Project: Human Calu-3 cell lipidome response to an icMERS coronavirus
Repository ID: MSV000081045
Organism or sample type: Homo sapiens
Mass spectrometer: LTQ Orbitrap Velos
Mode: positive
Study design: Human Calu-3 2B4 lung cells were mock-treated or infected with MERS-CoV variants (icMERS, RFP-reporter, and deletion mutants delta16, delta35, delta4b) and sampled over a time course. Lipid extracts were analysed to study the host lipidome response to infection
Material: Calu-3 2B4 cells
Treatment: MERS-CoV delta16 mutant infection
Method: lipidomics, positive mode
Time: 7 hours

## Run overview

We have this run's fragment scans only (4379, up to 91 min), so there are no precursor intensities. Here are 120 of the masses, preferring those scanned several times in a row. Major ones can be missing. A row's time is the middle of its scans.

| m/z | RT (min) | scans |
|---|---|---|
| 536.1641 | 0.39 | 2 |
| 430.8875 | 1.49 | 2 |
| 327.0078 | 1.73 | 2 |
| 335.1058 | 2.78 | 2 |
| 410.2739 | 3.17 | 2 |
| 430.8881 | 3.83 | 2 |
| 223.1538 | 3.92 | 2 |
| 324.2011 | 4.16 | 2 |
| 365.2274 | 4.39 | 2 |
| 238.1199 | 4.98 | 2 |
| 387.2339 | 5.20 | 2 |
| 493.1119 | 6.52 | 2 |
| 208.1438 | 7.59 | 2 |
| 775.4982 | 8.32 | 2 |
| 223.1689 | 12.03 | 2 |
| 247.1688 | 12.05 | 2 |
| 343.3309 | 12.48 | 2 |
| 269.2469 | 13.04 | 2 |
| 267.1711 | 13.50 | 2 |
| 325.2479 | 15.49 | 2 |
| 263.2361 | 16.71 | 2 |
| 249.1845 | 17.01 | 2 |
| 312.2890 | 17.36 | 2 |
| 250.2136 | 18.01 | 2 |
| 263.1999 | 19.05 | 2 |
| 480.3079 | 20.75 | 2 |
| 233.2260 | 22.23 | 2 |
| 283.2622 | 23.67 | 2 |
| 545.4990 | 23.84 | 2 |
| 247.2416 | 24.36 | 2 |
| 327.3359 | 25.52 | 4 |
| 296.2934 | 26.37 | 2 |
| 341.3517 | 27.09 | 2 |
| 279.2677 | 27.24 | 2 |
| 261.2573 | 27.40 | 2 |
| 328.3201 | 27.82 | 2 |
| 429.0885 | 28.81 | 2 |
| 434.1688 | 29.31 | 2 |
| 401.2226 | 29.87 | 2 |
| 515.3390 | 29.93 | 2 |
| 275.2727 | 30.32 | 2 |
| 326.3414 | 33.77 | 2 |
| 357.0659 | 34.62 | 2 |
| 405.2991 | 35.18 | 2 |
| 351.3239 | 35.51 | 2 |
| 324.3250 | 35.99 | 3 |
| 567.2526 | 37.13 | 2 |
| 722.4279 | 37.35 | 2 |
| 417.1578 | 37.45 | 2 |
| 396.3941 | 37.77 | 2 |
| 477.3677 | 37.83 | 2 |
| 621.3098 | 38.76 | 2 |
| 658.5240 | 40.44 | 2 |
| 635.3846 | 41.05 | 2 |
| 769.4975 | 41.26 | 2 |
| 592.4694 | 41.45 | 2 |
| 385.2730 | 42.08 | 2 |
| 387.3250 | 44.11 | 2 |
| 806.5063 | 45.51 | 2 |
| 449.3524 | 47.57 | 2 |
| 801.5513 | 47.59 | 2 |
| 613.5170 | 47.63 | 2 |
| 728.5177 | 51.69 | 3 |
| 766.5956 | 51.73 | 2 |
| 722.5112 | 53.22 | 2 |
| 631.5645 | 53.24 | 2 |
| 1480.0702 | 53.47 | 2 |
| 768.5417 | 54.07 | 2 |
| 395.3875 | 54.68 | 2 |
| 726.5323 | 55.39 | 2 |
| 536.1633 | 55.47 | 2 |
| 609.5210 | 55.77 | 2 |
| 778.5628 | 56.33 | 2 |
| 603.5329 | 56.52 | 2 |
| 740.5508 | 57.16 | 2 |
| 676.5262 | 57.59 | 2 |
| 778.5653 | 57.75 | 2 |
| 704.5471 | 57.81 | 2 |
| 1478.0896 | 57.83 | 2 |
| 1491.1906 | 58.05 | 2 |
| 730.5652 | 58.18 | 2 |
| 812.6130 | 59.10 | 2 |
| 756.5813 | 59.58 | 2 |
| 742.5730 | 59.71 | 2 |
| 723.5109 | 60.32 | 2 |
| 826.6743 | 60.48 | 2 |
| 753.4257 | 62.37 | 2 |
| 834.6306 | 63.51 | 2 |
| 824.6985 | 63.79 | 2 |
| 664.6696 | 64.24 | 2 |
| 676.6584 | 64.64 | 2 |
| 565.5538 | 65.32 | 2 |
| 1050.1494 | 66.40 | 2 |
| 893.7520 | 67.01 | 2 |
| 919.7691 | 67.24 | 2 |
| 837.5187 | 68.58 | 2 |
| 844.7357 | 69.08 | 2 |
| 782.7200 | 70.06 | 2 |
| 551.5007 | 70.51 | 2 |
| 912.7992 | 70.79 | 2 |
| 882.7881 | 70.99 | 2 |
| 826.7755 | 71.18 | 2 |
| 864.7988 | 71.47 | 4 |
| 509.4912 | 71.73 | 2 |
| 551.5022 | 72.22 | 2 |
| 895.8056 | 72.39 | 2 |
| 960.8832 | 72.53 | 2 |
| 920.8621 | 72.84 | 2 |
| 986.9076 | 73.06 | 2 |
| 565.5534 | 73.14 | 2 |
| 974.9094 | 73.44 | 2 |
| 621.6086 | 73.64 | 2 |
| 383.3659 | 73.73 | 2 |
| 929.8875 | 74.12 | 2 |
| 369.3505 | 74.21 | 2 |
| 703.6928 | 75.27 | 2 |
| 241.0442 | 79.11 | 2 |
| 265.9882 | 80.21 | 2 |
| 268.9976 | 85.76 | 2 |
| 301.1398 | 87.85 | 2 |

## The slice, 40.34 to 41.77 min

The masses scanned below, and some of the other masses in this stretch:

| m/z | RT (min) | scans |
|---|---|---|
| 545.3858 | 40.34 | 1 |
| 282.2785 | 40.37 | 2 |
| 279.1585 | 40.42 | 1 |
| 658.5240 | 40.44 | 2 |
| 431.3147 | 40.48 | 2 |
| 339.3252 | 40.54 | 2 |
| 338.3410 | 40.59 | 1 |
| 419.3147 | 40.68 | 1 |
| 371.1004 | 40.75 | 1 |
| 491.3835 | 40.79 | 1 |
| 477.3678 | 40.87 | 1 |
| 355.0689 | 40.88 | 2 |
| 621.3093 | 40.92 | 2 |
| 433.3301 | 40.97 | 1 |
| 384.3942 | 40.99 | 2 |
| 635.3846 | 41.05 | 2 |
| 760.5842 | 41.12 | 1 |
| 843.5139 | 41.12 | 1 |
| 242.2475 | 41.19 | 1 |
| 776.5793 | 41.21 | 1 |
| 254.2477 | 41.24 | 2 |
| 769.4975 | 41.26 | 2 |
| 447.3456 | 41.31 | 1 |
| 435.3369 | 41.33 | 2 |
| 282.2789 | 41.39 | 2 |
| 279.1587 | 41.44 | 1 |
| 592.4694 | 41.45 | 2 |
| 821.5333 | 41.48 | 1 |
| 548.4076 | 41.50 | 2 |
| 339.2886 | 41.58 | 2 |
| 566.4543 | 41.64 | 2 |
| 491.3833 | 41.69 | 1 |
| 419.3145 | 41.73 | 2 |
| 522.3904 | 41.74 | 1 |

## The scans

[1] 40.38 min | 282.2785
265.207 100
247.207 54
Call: Ion formula probably C18H36NO+. This scan alone may not settle the call. Much of the strong signal is not assigned to this ion.

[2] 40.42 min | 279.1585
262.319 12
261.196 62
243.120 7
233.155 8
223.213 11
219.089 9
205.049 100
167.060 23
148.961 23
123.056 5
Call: Ion formula C16H23O4+; adduct and structure open. This scan alone may not settle the call. Much of the strong signal is not assigned to this ion.

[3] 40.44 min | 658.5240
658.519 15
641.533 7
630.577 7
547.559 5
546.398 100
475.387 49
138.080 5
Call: Formula candidates: C37H72NO8+, score 0.37. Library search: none.

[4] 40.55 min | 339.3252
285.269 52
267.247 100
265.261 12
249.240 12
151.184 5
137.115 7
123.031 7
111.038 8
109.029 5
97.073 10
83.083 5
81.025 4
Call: Ion formula C22H43O2+; adduct and structure open. This scan alone may not settle the call. Much of the strong signal is not assigned to this ion.

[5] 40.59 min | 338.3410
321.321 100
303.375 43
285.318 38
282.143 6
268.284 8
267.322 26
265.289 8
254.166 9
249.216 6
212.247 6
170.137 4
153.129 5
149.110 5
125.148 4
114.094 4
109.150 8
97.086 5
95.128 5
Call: Ion formula C22H44NO+; adduct and structure open. This scan alone may not settle the call.

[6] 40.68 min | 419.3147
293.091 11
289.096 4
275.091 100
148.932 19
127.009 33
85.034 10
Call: Ion formula C26H43O4+; adduct and structure open. This scan alone may not settle the call. Much of the strong signal is not assigned to this ion.

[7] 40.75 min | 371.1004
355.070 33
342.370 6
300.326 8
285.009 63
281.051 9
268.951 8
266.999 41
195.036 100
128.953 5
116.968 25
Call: Likely siloxane background ion.

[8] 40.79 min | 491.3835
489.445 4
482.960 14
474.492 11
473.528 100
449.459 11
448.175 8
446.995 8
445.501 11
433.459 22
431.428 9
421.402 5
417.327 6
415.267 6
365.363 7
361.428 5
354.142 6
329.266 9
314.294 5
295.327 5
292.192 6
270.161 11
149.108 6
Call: Ion formula probably C29H51N2O4+. This scan alone may not settle the call.

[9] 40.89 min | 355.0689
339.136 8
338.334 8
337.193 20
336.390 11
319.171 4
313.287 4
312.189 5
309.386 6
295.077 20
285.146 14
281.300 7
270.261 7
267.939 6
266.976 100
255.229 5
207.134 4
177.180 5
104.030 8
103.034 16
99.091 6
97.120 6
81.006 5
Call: Likely siloxane background ion. This scan alone may not settle the call.

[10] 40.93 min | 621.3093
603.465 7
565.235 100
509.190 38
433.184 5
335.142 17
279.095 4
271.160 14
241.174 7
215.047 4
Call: Ion formula C33H51O7P2+; adduct and structure open. This scan alone may not settle the call.

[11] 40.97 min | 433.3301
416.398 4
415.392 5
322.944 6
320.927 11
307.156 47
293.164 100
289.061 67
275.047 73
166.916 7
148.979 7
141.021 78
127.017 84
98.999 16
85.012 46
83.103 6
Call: Ion formula probably C27H45O4+. This scan alone may not settle the call. Much of the strong signal is not assigned to this ion.

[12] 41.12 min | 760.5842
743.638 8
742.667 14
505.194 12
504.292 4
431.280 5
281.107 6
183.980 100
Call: A weak lead: PC 34:1, C42H82NO8P, [M+H]+.

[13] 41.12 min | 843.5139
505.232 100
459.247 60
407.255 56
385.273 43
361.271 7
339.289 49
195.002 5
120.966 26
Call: Ion formula probably C46H77NaO10P+.
Peak formulas, by exact mass: 505.232 = C25H39NaO7P+; 459.247 = C21H41NaO7P+; 385.273 = C25H37O3+; 361.271 = C21H38NaO3+; 339.289 = C21H39O3+; 195.002 = C3H9NaO6P+

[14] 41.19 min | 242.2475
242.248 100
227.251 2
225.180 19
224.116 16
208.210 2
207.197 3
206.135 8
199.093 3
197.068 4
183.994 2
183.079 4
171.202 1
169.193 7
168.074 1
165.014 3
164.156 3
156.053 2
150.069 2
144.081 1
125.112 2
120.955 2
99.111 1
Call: Ion formula probably C15H32NO+. This scan alone may not settle the call.

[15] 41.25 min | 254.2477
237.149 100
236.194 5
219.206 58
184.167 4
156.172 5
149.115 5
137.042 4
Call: Ion formula probably C16H32NO+. This scan alone may not settle the call. Much of the strong signal is not assigned to this ion.

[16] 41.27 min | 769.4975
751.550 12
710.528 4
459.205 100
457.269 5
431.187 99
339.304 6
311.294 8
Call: Ion formula probably C40H75NaO10P+. Much of the strong signal is not assigned to this ion.

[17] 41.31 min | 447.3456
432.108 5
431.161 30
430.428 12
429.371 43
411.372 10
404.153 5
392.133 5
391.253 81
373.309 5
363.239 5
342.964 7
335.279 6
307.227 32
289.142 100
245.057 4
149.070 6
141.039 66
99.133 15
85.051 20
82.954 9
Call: Ion formula probably C28H47O4+. Much of the strong signal is not assigned to this ion.

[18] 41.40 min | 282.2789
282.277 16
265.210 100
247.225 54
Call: Ion formula C18H36NO+; adduct and structure open. This scan alone may not settle the call. Much of the strong signal is not assigned to this ion.

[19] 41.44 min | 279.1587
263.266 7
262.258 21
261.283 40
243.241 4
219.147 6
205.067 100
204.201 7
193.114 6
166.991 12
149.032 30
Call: Ion formula C16H23O4+; adduct and structure open. This scan alone may not settle the call. Much of the strong signal is not assigned to this ion.

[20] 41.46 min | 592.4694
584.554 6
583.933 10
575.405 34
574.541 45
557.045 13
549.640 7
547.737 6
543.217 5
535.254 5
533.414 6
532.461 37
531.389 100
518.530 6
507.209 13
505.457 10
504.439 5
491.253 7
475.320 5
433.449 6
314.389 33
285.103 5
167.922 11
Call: Ion formula C32H67NO6P+; adduct and structure open. This scan alone may not settle the call.

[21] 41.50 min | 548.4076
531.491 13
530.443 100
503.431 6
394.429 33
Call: Ion formula probably C29H59NO6P+. This scan alone may not settle the call. Much of the strong signal is not assigned to this ion.

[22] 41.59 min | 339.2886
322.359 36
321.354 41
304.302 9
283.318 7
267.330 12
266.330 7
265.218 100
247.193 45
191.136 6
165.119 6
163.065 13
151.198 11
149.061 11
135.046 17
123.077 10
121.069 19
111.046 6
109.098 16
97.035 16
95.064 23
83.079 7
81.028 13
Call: Ion formula C21H39O3+; adduct and structure open. This scan alone may not settle the call.

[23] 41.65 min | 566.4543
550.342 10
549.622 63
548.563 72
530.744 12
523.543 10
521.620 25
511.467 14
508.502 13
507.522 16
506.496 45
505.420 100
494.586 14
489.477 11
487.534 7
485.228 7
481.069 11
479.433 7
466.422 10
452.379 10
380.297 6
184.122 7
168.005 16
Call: Ion formula C30H65NO6P+; adduct and structure open. This scan alone may not settle the call. Much of the strong signal is not assigned to this ion.

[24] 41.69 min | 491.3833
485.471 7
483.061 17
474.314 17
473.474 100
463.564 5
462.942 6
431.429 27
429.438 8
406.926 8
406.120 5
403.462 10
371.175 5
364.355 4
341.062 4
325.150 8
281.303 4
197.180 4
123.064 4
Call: Ion formula probably C29H51N2O4+. This scan alone may not settle the call. Much of the strong signal is not assigned to this ion.

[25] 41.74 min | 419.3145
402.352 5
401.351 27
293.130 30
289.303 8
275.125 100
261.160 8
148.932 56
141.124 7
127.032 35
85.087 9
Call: Ion formula C26H43O4+; adduct and structure open. This scan alone may not settle the call. Much of the strong signal is not assigned to this ion.

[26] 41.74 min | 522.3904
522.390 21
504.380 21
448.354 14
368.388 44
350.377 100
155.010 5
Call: A weak lead: LPE O-22:1, C27H56NO6P, [M+H]+.
Peak formulas, by exact mass: 522.390 = C27H57NO6P+ precursor; 504.380 = C27H55NO5P+; 448.354 = C24H51NO4P+; 368.388 = C24H50NO+; 350.377 = C24H48N+; 155.010 = C3H8O5P+

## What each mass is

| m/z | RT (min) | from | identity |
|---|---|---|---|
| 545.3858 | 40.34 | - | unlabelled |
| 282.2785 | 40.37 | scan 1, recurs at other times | tentatively C18H36NO+ (the spectrum may be mixed) (perhaps background, or a peak's tail) |
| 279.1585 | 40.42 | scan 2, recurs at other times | probably C16H23O4+ (the spectrum may be mixed) (perhaps background, or a peak's tail) |
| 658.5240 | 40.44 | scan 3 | unlabelled |
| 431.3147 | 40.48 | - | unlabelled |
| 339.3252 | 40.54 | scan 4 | probably C22H43O2+ (the spectrum may be mixed) |
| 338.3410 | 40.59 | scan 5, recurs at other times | probably C22H44NO+ (perhaps background, or a peak's tail) |
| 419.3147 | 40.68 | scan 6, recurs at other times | probably C26H43O4+ (the spectrum may be mixed) (perhaps background, or a peak's tail) |
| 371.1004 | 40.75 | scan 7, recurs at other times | probably a siloxane background ion (perhaps background, or a peak's tail) |
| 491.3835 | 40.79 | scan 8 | tentatively C29H51N2O4+ |
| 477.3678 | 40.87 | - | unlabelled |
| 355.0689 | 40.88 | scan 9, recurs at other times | probably a siloxane background ion (perhaps background, or a peak's tail) |
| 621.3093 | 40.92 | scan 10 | probably C33H51O7P2+ |
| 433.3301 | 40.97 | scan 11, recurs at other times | tentatively C27H45O4+ (the spectrum may be mixed) (perhaps background, or a peak's tail) |
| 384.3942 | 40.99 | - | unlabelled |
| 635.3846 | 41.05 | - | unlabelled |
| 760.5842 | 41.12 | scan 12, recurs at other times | tentatively PC 34:1, C42H82NO8P [M+H]+ (perhaps background, or a peak's tail) |
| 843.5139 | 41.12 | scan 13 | tentatively C46H77NaO10P+ |
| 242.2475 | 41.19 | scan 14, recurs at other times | tentatively C15H32NO+ (perhaps background, or a peak's tail) |
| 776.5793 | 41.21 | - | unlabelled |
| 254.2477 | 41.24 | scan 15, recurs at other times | tentatively C16H32NO+ (the spectrum may be mixed) (perhaps background, or a peak's tail) |
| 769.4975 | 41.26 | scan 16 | tentatively C40H75NaO10P+ (the spectrum may be mixed) |
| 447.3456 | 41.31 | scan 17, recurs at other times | tentatively C28H47O4+ (the spectrum may be mixed) (perhaps background, or a peak's tail) |
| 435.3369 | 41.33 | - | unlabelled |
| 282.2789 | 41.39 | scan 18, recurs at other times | probably C18H36NO+ (the spectrum may be mixed) (perhaps background, or a peak's tail) |
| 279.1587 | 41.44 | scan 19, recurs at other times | probably C16H23O4+ (the spectrum may be mixed) (perhaps background, or a peak's tail) |
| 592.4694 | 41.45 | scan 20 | probably C32H67NO6P+ |
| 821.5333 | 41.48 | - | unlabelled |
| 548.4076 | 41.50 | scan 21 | tentatively C29H59NO6P+ (the spectrum may be mixed) |
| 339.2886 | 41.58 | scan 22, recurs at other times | probably C21H39O3+ (perhaps background, or a peak's tail) |
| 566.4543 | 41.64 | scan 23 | probably C30H65NO6P+ (the spectrum may be mixed) |
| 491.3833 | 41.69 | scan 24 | tentatively C29H51N2O4+ (the spectrum may be mixed) |
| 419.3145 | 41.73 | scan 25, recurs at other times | probably C26H43O4+ (the spectrum may be mixed) (perhaps background, or a peak's tail) |
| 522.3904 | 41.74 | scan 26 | tentatively LPE O-22:1, C27H56NO6P [M+H]+ |